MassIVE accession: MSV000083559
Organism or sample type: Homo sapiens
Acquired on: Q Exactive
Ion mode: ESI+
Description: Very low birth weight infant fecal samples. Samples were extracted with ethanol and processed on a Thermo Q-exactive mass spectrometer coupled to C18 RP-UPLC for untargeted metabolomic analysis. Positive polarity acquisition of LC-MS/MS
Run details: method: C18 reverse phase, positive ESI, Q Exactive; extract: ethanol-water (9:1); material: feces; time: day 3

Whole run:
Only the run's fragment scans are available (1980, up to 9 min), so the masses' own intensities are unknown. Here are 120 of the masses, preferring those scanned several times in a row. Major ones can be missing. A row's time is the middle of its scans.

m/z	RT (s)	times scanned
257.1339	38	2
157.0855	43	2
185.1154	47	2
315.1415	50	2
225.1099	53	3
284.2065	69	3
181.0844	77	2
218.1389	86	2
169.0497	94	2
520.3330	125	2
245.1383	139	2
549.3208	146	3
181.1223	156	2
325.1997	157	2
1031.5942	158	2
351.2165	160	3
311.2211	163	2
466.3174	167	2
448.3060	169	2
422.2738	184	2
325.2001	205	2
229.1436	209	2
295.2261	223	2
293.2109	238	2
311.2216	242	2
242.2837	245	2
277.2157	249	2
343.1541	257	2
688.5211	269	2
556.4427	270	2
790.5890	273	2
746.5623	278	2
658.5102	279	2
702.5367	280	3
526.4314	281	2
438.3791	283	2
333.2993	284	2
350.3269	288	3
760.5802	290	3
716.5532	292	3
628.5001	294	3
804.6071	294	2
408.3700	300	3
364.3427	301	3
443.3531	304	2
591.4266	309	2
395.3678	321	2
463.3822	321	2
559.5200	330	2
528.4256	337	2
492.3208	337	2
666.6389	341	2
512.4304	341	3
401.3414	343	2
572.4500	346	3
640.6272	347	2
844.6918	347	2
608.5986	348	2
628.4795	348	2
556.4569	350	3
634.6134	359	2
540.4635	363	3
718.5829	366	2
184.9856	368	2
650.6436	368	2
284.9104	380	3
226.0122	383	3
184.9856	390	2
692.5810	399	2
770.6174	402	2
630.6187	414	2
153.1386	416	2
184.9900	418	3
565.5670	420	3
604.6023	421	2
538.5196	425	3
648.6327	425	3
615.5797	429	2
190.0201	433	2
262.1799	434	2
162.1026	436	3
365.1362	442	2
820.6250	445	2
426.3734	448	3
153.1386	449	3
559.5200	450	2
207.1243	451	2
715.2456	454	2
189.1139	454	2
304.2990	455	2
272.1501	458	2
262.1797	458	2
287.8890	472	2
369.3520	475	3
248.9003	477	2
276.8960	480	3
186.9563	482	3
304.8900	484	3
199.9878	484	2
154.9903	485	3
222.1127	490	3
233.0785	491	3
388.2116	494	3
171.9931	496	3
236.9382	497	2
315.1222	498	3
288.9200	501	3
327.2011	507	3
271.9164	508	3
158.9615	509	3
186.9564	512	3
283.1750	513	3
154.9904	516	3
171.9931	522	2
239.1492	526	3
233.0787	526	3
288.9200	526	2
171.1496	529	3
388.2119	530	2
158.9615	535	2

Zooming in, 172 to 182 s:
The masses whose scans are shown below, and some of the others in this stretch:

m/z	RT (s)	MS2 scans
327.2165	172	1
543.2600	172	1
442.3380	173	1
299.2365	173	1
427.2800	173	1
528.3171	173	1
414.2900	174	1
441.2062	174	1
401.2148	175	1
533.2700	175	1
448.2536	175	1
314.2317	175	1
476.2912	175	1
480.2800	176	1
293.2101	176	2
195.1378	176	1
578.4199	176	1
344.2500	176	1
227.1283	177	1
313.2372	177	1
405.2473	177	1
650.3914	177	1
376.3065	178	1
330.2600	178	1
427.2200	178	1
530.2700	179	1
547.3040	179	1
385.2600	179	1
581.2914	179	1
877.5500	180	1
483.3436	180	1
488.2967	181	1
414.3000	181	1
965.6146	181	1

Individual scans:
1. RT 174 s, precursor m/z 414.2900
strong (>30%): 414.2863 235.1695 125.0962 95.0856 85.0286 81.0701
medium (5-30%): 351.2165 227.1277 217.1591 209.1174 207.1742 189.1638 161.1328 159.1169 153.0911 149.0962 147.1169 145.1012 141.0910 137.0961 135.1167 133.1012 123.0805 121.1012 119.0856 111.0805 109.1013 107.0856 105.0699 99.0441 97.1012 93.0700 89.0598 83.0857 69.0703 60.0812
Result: By mass alone: 161.1328 C12H17+, 159.1169 C12H15+, 147.1169 C11H15+, 145.1012 C11H13+, 135.1167 C10H15+, 133.1012 C10H13+, 121.1012 C9H13+, 119.0856 C9H11+, 109.1013 C8H13+, 107.0856 C8H11+, 105.0699 C8H9+, 97.1012 C7H13+, 95.0856 C7H11+, 93.0700 C7H9+, 89.0598 C4H9O2+, 85.0286 C4H5O2+, 83.0857 C6H11+, 81.0701 C6H9+, 69.0703 C5H9+, 60.0812 C3H10N+.

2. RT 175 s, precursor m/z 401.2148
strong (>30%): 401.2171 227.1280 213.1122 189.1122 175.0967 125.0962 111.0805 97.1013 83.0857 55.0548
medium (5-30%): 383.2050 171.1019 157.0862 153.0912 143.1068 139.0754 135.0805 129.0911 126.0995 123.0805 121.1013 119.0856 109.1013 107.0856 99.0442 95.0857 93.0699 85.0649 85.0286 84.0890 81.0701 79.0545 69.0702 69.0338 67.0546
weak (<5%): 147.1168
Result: Tentative composition C20H33O8+. (p = 0.70).
Fragment ions: m/z 55.0548 C4H7+; m/z 67.0546 C5H7+; m/z 69.0338 C4H5O+; m/z 69.0702 C5H9+; m/z 79.0545 C6H7+; m/z 81.0701 C6H9+; m/z 83.0857 C6H11+; m/z 85.0286 C4H5O2+; m/z 85.0649 C5H9O+; m/z 93.0699 C7H9+; m/z 95.0857 C7H11+; m/z 97.1013 C7H13+; m/z 99.0442 C5H7O2+; m/z 107.0856 C8H11+; m/z 109.1013 C8H13+; m/z 111.0805 C7H11O+; m/z 119.0856 C9H11+; m/z 121.1013 C9H13+; m/z 123.0805 C8H11O+; m/z 125.0962 C8H13O+; m/z 129.0911 C7H13O2+; m/z 135.0805 C9H11O+; m/z 139.0754 C8H11O2+; m/z 143.1068 C8H15O2+; m/z 147.1168 C11H15+; m/z 153.0912 C9H13O2+; m/z 157.0862 C8H13O3+; m/z 171.1019 C9H15O3+; m/z 175.0967 C8H15O4+; m/z 189.1122 C9H17O4+; m/z 213.1122 C11H17O4+; m/z 227.1280 C12H19O4+; m/z 383.2050 C20H31O7+ loss of H2O; m/z 401.2171 precursor

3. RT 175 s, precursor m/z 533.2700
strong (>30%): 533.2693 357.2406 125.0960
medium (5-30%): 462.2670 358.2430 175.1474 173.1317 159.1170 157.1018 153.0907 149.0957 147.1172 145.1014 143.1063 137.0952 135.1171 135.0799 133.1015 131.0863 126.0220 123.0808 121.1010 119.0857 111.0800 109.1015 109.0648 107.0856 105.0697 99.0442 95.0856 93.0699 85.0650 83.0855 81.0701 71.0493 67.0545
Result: Tentative composition C27H42NaO9+. (p = 0.59).
Fragment ions: m/z 67.0545 C5H7+; m/z 71.0493 C4H7O+; m/z 81.0701 C6H9+; m/z 83.0855 C6H11+; m/z 85.0650 C5H9O+; m/z 93.0699 C7H9+; m/z 95.0856 C7H11+; m/z 99.0442 C5H7O2+; m/z 105.0697 C8H9+; m/z 107.0856 C8H11+; m/z 109.0648 C7H9O+; m/z 109.1015 C8H13+; m/z 111.0800 C7H11O+; m/z 119.0857 C9H11+; m/z 121.1010 C9H13+; m/z 123.0808 C8H11O+; m/z 125.0960 C8H13O+; m/z 131.0863 C10H11+; m/z 133.1015 C10H13+; m/z 135.0799 C9H11O+; m/z 135.1171 C10H15+; m/z 137.0952 C9H13O+; m/z 143.1063 C8H15O2+; m/z 145.1014 C11H13+; m/z 147.1172 C11H15+; m/z 149.0957 C10H13O+; m/z 153.0907 C9H13O2+; m/z 157.1018 C12H13+; m/z 159.1170 C12H15+; m/z 173.1317 C13H17+; m/z 175.1474 C13H19+; m/z 357.2406 C21H34NaO3+; m/z 533.2693 precursor

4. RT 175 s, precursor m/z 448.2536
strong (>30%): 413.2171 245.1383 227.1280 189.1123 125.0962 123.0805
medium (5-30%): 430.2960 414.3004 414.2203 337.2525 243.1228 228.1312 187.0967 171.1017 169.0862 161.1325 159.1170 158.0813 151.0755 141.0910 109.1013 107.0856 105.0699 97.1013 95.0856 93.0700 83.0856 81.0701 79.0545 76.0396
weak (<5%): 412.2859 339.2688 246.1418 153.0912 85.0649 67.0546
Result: Tentative composition C21H38NO9+.
Fragment ions: m/z 67.0546 C5H7+; m/z 79.0545 C6H7+; m/z 81.0701 C6H9+; m/z 83.0856 C6H11+; m/z 85.0649 C5H9O+; m/z 93.0700 C7H9+; m/z 95.0856 C7H11+; m/z 97.1013 C7H13+; m/z 105.0699 C8H9+; m/z 107.0856 C8H11+; m/z 109.1013 C8H13+; m/z 123.0805 C8H11O+; m/z 125.0962 C8H13O+; m/z 141.0910 C8H13O2+; m/z 151.0755 C9H11O2+; m/z 153.0912 C9H13O2+; m/z 158.0813 C7H12NO3+; m/z 159.1170 C12H15+; m/z 161.1325 C12H17+; m/z 169.0862 C9H13O3+; m/z 171.1017 C9H15O3+; m/z 187.0967 C9H15O4+; m/z 189.1123 C9H17O4+; m/z 227.1280 C12H19O4+; m/z 243.1228 C12H19O5+; m/z 245.1383 C12H21O5+; m/z 413.2171 C21H33O8+ loss of H2O + NH3

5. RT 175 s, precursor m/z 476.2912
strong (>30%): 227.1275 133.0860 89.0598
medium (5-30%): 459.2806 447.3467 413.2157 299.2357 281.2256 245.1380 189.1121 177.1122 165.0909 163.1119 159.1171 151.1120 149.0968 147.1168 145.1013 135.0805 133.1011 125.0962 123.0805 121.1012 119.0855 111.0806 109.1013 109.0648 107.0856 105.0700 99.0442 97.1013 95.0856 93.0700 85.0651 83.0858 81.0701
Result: By mass alone: 159.1171 C12H15+, 149.0968 C10H13O+, 147.1168 C11H15+, 145.1013 C11H13+, 133.1011 C10H13+, 121.1012 C9H13+, 119.0855 C9H11+, 109.1013 C8H13+, 107.0856 C8H11+, 105.0700 C8H9+, 97.1013 C7H13+, 95.0856 C7H11+, 93.0700 C7H9+, 89.0598 C4H9O2+, 83.0858 C6H11+, 81.0701 C6H9+.

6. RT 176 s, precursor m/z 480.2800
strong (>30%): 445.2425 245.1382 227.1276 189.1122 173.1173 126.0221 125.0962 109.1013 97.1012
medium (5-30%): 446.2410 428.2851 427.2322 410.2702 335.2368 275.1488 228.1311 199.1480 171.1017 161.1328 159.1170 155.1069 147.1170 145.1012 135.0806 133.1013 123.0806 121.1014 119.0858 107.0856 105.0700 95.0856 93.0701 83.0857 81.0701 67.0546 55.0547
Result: Tentative composition C22H42NO10+.
Fragment ions: m/z 55.0547 C4H7+; m/z 67.0546 C5H7+; m/z 81.0701 C6H9+; m/z 83.0857 C6H11+; m/z 93.0701 C7H9+; m/z 95.0856 C7H11+; m/z 97.1012 C7H13+; m/z 105.0700 C8H9+; m/z 107.0856 C8H11+; m/z 109.1013 C8H13+; m/z 119.0858 C9H11+; m/z 121.1014 C9H13+; m/z 123.0806 C8H11O+; m/z 125.0962 C8H13O+; m/z 133.1013 C10H13+; m/z 135.0806 C9H11O+; m/z 145.1012 C11H13+; m/z 147.1170 C11H15+; m/z 155.1069 C9H15O2+; m/z 159.1170 C12H15+; m/z 161.1328 C12H17+; m/z 171.1017 C9H15O3+; m/z 173.1173 C9H17O3+; m/z 189.1122 C9H17O4+; m/z 199.1480 C15H19+; m/z 227.1276 C12H19O4+; m/z 245.1382 C12H21O5+; m/z 275.1488 C13H23O6+; m/z 427.2322 C22H35O8+ loss of 2 H2O + NH3; m/z 445.2425 C22H37O9+ loss of H2O + NH3; m/z 446.2410 C21H36NO9+

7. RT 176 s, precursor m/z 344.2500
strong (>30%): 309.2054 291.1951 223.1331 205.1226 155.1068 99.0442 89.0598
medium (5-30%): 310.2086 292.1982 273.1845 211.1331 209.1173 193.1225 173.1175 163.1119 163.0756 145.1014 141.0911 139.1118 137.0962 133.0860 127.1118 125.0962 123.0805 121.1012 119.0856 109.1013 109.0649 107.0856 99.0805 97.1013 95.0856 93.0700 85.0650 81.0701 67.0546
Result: By mass alone: 121.1012 C9H13+, 119.0856 C9H11+, 109.1013 C8H13+, 107.0856 C8H11+, 97.1013 C7H13+, 95.0856 C7H11+, 93.0700 C7H9+, 89.0598 C4H9O2+, 81.0701 C6H9+, 67.0546 C5H7+.

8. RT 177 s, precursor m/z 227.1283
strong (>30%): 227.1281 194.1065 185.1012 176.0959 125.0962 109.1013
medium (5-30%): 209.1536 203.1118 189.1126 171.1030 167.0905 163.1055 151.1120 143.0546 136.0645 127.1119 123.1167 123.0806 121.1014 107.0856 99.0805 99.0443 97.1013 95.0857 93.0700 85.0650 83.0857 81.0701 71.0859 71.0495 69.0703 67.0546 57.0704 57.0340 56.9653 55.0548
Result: Ion formula C12H19O4+; adduct and structure open. This scan alone may not settle the call. (p = 0.97).
Fragment ions: m/z 55.0548 C4H7+; m/z 57.0340 C3H5O+; m/z 57.0704 C4H9+; m/z 67.0546 C5H7+; m/z 69.0703 C5H9+; m/z 71.0495 C4H7O+; m/z 71.0859 C5H11+; m/z 81.0701 C6H9+; m/z 83.0857 C6H11+; m/z 85.0650 C5H9O+; m/z 93.0700 C7H9+; m/z 95.0857 C7H11+; m/z 97.1013 C7H13+; m/z 99.0443 C5H7O2+; m/z 99.0805 C6H11O+; m/z 107.0856 C8H11+; m/z 109.1013 C8H13+; m/z 121.1014 C9H13+; m/z 123.0806 C8H11O+; m/z 123.1167 C9H15+; m/z 125.0962 C8H13O+; m/z 127.1119 C8H15O+; m/z 151.1120 C10H15O+ loss of C2H4O3; m/z 171.1030 C9H15O3+ loss of C3H4O; m/z 189.1126 C9H17O4+ loss of C3H2; m/z 227.1281 precursor

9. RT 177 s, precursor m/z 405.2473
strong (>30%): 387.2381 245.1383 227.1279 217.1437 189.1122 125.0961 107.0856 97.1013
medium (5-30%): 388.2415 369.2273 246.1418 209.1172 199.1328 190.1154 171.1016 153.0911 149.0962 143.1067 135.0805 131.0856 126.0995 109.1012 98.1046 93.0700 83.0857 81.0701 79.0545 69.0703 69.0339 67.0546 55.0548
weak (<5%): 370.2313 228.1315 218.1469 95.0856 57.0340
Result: Tentative composition C20H37O8+.
Fragment ions: m/z 55.0548 C4H7+; m/z 57.0340 C3H5O+; m/z 67.0546 C5H7+; m/z 69.0339 C4H5O+; m/z 69.0703 C5H9+; m/z 79.0545 C6H7+; m/z 81.0701 C6H9+; m/z 83.0857 C6H11+; m/z 93.0700 C7H9+; m/z 95.0856 C7H11+; m/z 97.1013 C7H13+; m/z 107.0856 C8H11+; m/z 109.1012 C8H13+; m/z 125.0961 C8H13O+; m/z 131.0856 C10H11+; m/z 135.0805 C9H11O+; m/z 143.1067 C8H15O2+; m/z 149.0962 C10H13O+; m/z 153.0911 C9H13O2+; m/z 171.1016 C9H15O3+; m/z 189.1122 C9H17O4+; m/z 199.1328 C11H19O3+; m/z 209.1172 C12H17O3+; m/z 217.1437 C11H21O4+; m/z 227.1279 C12H19O4+; m/z 245.1383 C12H21O5+; m/z 369.2273 C20H33O6+ loss of 2 H2O; m/z 387.2381 C20H35O7+ loss of H2O

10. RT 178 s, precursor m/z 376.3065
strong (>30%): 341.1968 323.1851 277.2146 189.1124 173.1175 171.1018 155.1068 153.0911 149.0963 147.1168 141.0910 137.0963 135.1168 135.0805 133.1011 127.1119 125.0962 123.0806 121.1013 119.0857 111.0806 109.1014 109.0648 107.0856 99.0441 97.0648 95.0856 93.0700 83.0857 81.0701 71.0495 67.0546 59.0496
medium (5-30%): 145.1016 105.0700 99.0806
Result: C20H42NO5+; most likely C20H38O5 as [M+NH4]+. No structure assigned. This scan alone may not settle the call. (p = 0.73).
Fragment ions: m/z 59.0496 C3H7O+; m/z 67.0546 C5H7+; m/z 71.0495 C4H7O+; m/z 81.0701 C6H9+; m/z 83.0857 C6H11+; m/z 93.0700 C7H9+; m/z 95.0856 C7H11+; m/z 97.0648 C6H9O+; m/z 99.0441 C5H7O2+; m/z 99.0806 C6H11O+; m/z 105.0700 C8H9+; m/z 107.0856 C8H11+; m/z 109.0648 C7H9O+; m/z 109.1014 C8H13+; m/z 111.0806 C7H11O+; m/z 119.0857 C9H11+; m/z 121.1013 C9H13+; m/z 123.0806 C8H11O+; m/z 125.0962 C8H13O+; m/z 127.1119 C8H15O+; m/z 133.1011 C10H13+; m/z 135.0805 C9H11O+; m/z 135.1168 C10H15+; m/z 137.0963 C9H13O+; m/z 141.0910 C8H13O2+; m/z 145.1016 C11H13+; m/z 147.1168 C11H15+; m/z 149.0963 C10H13O+; m/z 153.0911 C9H13O2+; m/z 155.1068 C9H15O2+; m/z 171.1018 C9H15O3+; m/z 173.1175 C9H17O3+; m/z 189.1124 C9H17O4+; m/z 277.2146 C18H29O2+

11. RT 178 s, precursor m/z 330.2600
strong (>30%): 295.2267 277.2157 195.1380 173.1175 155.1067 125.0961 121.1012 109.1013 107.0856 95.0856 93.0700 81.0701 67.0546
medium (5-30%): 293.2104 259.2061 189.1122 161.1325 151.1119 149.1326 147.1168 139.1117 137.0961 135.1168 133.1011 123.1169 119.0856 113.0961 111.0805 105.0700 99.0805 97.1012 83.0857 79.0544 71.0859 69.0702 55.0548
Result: By mass alone: 123.1169 C9H15+, 121.1012 C9H13+, 119.0856 C9H11+, 109.1013 C8H13+, 107.0856 C8H11+, 105.0700 C8H9+, 97.1012 C7H13+, 95.0856 C7H11+, 93.0700 C7H9+, 83.0857 C6H11+, 81.0701 C6H9+, 79.0544 C6H7+, 71.0859 C5H11+, 69.0702 C5H9+, 67.0546 C5H7+, 55.0548 C4H7+.

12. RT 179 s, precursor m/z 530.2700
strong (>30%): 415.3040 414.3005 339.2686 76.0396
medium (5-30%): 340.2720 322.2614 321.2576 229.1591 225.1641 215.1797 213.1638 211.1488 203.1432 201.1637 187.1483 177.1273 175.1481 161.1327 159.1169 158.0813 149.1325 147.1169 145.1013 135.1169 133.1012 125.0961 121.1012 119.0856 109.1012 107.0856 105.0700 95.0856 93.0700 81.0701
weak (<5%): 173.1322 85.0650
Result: By mass alone: 161.1327 C12H17+, 159.1169 C12H15+, 149.1325 C11H17+, 147.1169 C11H15+, 145.1013 C11H13+, 135.1169 C10H15+, 133.1012 C10H13+, 121.1012 C9H13+, 119.0856 C9H11+, 109.1012 C8H13+, 107.0856 C8H11+, 105.0700 C8H9+, 95.0856 C7H11+, 93.0700 C7H9+, 81.0701 C6H9+, 76.0396 C2H6NO2+.

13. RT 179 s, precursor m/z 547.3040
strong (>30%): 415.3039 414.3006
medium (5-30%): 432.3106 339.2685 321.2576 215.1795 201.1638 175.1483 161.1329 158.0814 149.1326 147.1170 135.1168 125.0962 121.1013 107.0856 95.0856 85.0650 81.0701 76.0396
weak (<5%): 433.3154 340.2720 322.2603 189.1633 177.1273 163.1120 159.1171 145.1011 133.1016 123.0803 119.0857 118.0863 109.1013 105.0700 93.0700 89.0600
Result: [M+NH4]+ of C26H43NO8S; a weak lead is CC(CCC(=O)NCC(=O)O)C1CCC2C3C(O)CC4CC(OS(=O)(=O)O)CCC4(C)C3CCC12C or something close to it. (p = 0.51). Likely class: Steroids and steroid derivatives.
Fragment ions: m/z 76.0396 C2H6NO2+; m/z 81.0701 C6H9+; m/z 85.0650 C5H9O+; m/z 93.0700 C7H9+; m/z 95.0856 C7H11+; m/z 107.0856 C8H11+; m/z 109.1013 C8H13+; m/z 119.0857 C9H11+; m/z 121.1013 C9H13+; m/z 125.0962 C8H13O+; m/z 133.1016 C10H13+; m/z 135.1168 C10H15+; m/z 145.1011 C11H13+; m/z 147.1170 C11H15+; m/z 149.1326 C11H17+; m/z 158.0814 C7H12NO3+; m/z 159.1171 C12H15+; m/z 161.1329 C12H17+; m/z 175.1483 C13H19+; m/z 189.1633 C14H21+; m/z 201.1638 C15H21+; m/z 215.1795 C16H23+; m/z 339.2685 C24H35O+
Structure candidates for C26H43NO8S [M+NH4]+, most likely first: CC(CCC(=O)NCC(=O)O)C1CCC2C3C(O)CC4CC(OS(=O)(=O)O)CCC4(C)C3CCC12C (0.13); glycochenodeoxycholic acid 7-sulfate, CC(CCC(=O)NCC(=O)O)C1CCC2C3C(OS(=O)(=O)O)CC4CC(O)CCC4(C)C3CCC12C (0.06); none of these (0.81)

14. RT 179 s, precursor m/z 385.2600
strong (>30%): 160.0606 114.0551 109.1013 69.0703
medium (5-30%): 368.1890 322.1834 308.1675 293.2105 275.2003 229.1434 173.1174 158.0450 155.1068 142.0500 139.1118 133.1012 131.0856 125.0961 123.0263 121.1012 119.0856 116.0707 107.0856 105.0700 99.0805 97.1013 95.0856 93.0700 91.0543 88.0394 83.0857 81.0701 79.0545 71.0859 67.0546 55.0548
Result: Ion formula C21H37O6+; adduct and structure open. This scan alone may not settle the call. (p = 0.95).
Fragment ions: m/z 55.0548 C4H7+; m/z 67.0546 C5H7+; m/z 69.0703 C5H9+; m/z 71.0859 C5H11+; m/z 79.0545 C6H7+; m/z 81.0701 C6H9+; m/z 83.0857 C6H11+; m/z 91.0543 C7H7+; m/z 93.0700 C7H9+; m/z 95.0856 C7H11+; m/z 97.1013 C7H13+; m/z 99.0805 C6H11O+; m/z 105.0700 C8H9+; m/z 107.0856 C8H11+; m/z 109.1013 C8H13+; m/z 119.0856 C9H11+; m/z 121.1012 C9H13+; m/z 125.0961 C8H13O+; m/z 131.0856 C10H11+; m/z 133.1012 C10H13+; m/z 139.1118 C9H15O+; m/z 155.1068 C9H15O2+; m/z 173.1174 C9H17O3+; m/z 229.1434 C12H21O4+; m/z 275.2003 C18H27O2+; m/z 293.2105 C18H29O3+ loss of C3H8O3

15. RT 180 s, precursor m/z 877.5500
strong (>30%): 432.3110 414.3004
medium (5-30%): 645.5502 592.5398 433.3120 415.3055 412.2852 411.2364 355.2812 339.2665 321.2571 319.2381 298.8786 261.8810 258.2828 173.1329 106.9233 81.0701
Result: By mass alone: 173.1329 C13H17+, 81.0701 C6H9+.

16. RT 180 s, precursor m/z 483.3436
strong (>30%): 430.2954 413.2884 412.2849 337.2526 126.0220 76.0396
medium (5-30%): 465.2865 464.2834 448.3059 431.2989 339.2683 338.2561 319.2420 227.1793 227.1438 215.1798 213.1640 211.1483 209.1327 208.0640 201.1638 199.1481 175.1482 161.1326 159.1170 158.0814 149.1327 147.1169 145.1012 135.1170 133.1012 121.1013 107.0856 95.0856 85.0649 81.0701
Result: Likely glycocholic acid, CC(CCC(=O)NCC(=O)O)C1CCC2C3C(O)CC4CC(O)CCC4(C)C3CC(O)C12C or a close isomer (C26H43NO6, [M+NH4]+). (p = 0.85). Likely class: Steroids and steroid derivatives.
Fragment ions: m/z 76.0396 C2H6NO2+; m/z 81.0701 C6H9+; m/z 85.0649 C5H9O+; m/z 95.0856 C7H11+; m/z 107.0856 C8H11+; m/z 121.1013 C9H13+; m/z 133.1012 C10H13+; m/z 135.1170 C10H15+; m/z 145.1012 C11H13+; m/z 147.1169 C11H15+; m/z 149.1327 C11H17+; m/z 158.0814 C7H12NO3+; m/z 159.1170 C12H15+; m/z 161.1326 C12H17+; m/z 175.1482 C13H19+; m/z 199.1481 C15H19+; m/z 201.1638 C15H21+; m/z 209.1327 C16H17+; m/z 211.1483 C16H19+; m/z 213.1640 C16H21+; m/z 215.1798 C16H23+; m/z 227.1438 C16H19O+; m/z 227.1793 C17H23+; m/z 319.2420 C24H31+; m/z 337.2526 C24H33O+; m/z 339.2683 C24H35O+; m/z 412.2849 C26H38NO3+; m/z 430.2954 C26H40NO4+ loss of 2 H2O + NH3; m/z 448.3059 C26H42NO5+ loss of H2O + NH3
Structure candidates for C26H43NO6 [M+NH4]+, most likely first: glycohyocholic acid, CC(CCC(=O)NCC(=O)O)C1CCC2C3C(O)C(O)C4CC(O)CCC4(C)C3CCC12C (0.05); glycocholic acid, CC(CCC(=O)NCC(=O)O)C1CCC2C3C(O)CC4CC(O)CCC4(C)C3CC(O)C12C (0.05); CC(CCC(=O)NCC(=O)O)C1CCC2C3(O)CCC4CC(O)CCC4(C)C3CC(O)C12C (0.04); none of these (0.86)

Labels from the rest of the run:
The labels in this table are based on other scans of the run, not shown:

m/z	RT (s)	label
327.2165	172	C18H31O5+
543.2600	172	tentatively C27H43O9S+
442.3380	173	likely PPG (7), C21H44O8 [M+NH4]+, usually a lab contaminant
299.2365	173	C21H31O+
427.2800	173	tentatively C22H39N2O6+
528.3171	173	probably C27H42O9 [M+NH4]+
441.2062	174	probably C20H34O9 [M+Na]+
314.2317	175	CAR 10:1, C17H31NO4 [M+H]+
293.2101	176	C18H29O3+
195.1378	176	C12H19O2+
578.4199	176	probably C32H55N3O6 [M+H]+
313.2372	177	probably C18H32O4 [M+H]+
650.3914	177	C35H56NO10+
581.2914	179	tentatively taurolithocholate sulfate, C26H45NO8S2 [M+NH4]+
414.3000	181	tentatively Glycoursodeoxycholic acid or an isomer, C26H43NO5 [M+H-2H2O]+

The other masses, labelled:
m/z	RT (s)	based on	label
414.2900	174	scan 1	unlabelled
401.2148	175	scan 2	tentatively C20H33O8+
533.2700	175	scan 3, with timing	probably [M+Na]+ of the molecule that gives 528.3171 (C27H42O9)
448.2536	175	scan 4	tentatively C21H38NO9+
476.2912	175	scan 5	unlabelled
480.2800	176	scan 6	tentatively C22H42NO10+
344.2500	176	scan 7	unlabelled
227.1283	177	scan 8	probably C12H19O4+
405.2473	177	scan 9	tentatively C20H37O8+
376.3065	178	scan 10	probably C20H38O5 [M+NH4]+
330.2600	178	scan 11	unlabelled
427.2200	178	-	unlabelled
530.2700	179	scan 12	unlabelled
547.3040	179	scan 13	tentatively CC(CCC(=O)NCC(=O)O)C1CCC2C3C(O)CC4CC(OS(=O)(=O)O)CCC4(C)C3CCC12C or an isomer, C26H43NO8S [M+NH4]+
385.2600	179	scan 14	probably C21H37O6+
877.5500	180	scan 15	unlabelled
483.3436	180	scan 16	likely glycocholic acid or an isomer, C26H43NO6 [M+NH4]+
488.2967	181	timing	probably [M+Na]+ of the molecule that gives 483.3436 (likely glycocholic acid or an isomer)
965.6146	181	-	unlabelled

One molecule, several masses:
- At 173 s, 2 masses probably come from one molecule, C27H42O9: 528.3171 [M+NH4]+ and 533.2700 [M+Na]+.
- At 180 s, 2 masses probably come from one molecule, likely glycocholic acid or an isomer (C26H43NO6): 483.3436 [M+NH4]+ and 488.2967 [M+Na]+.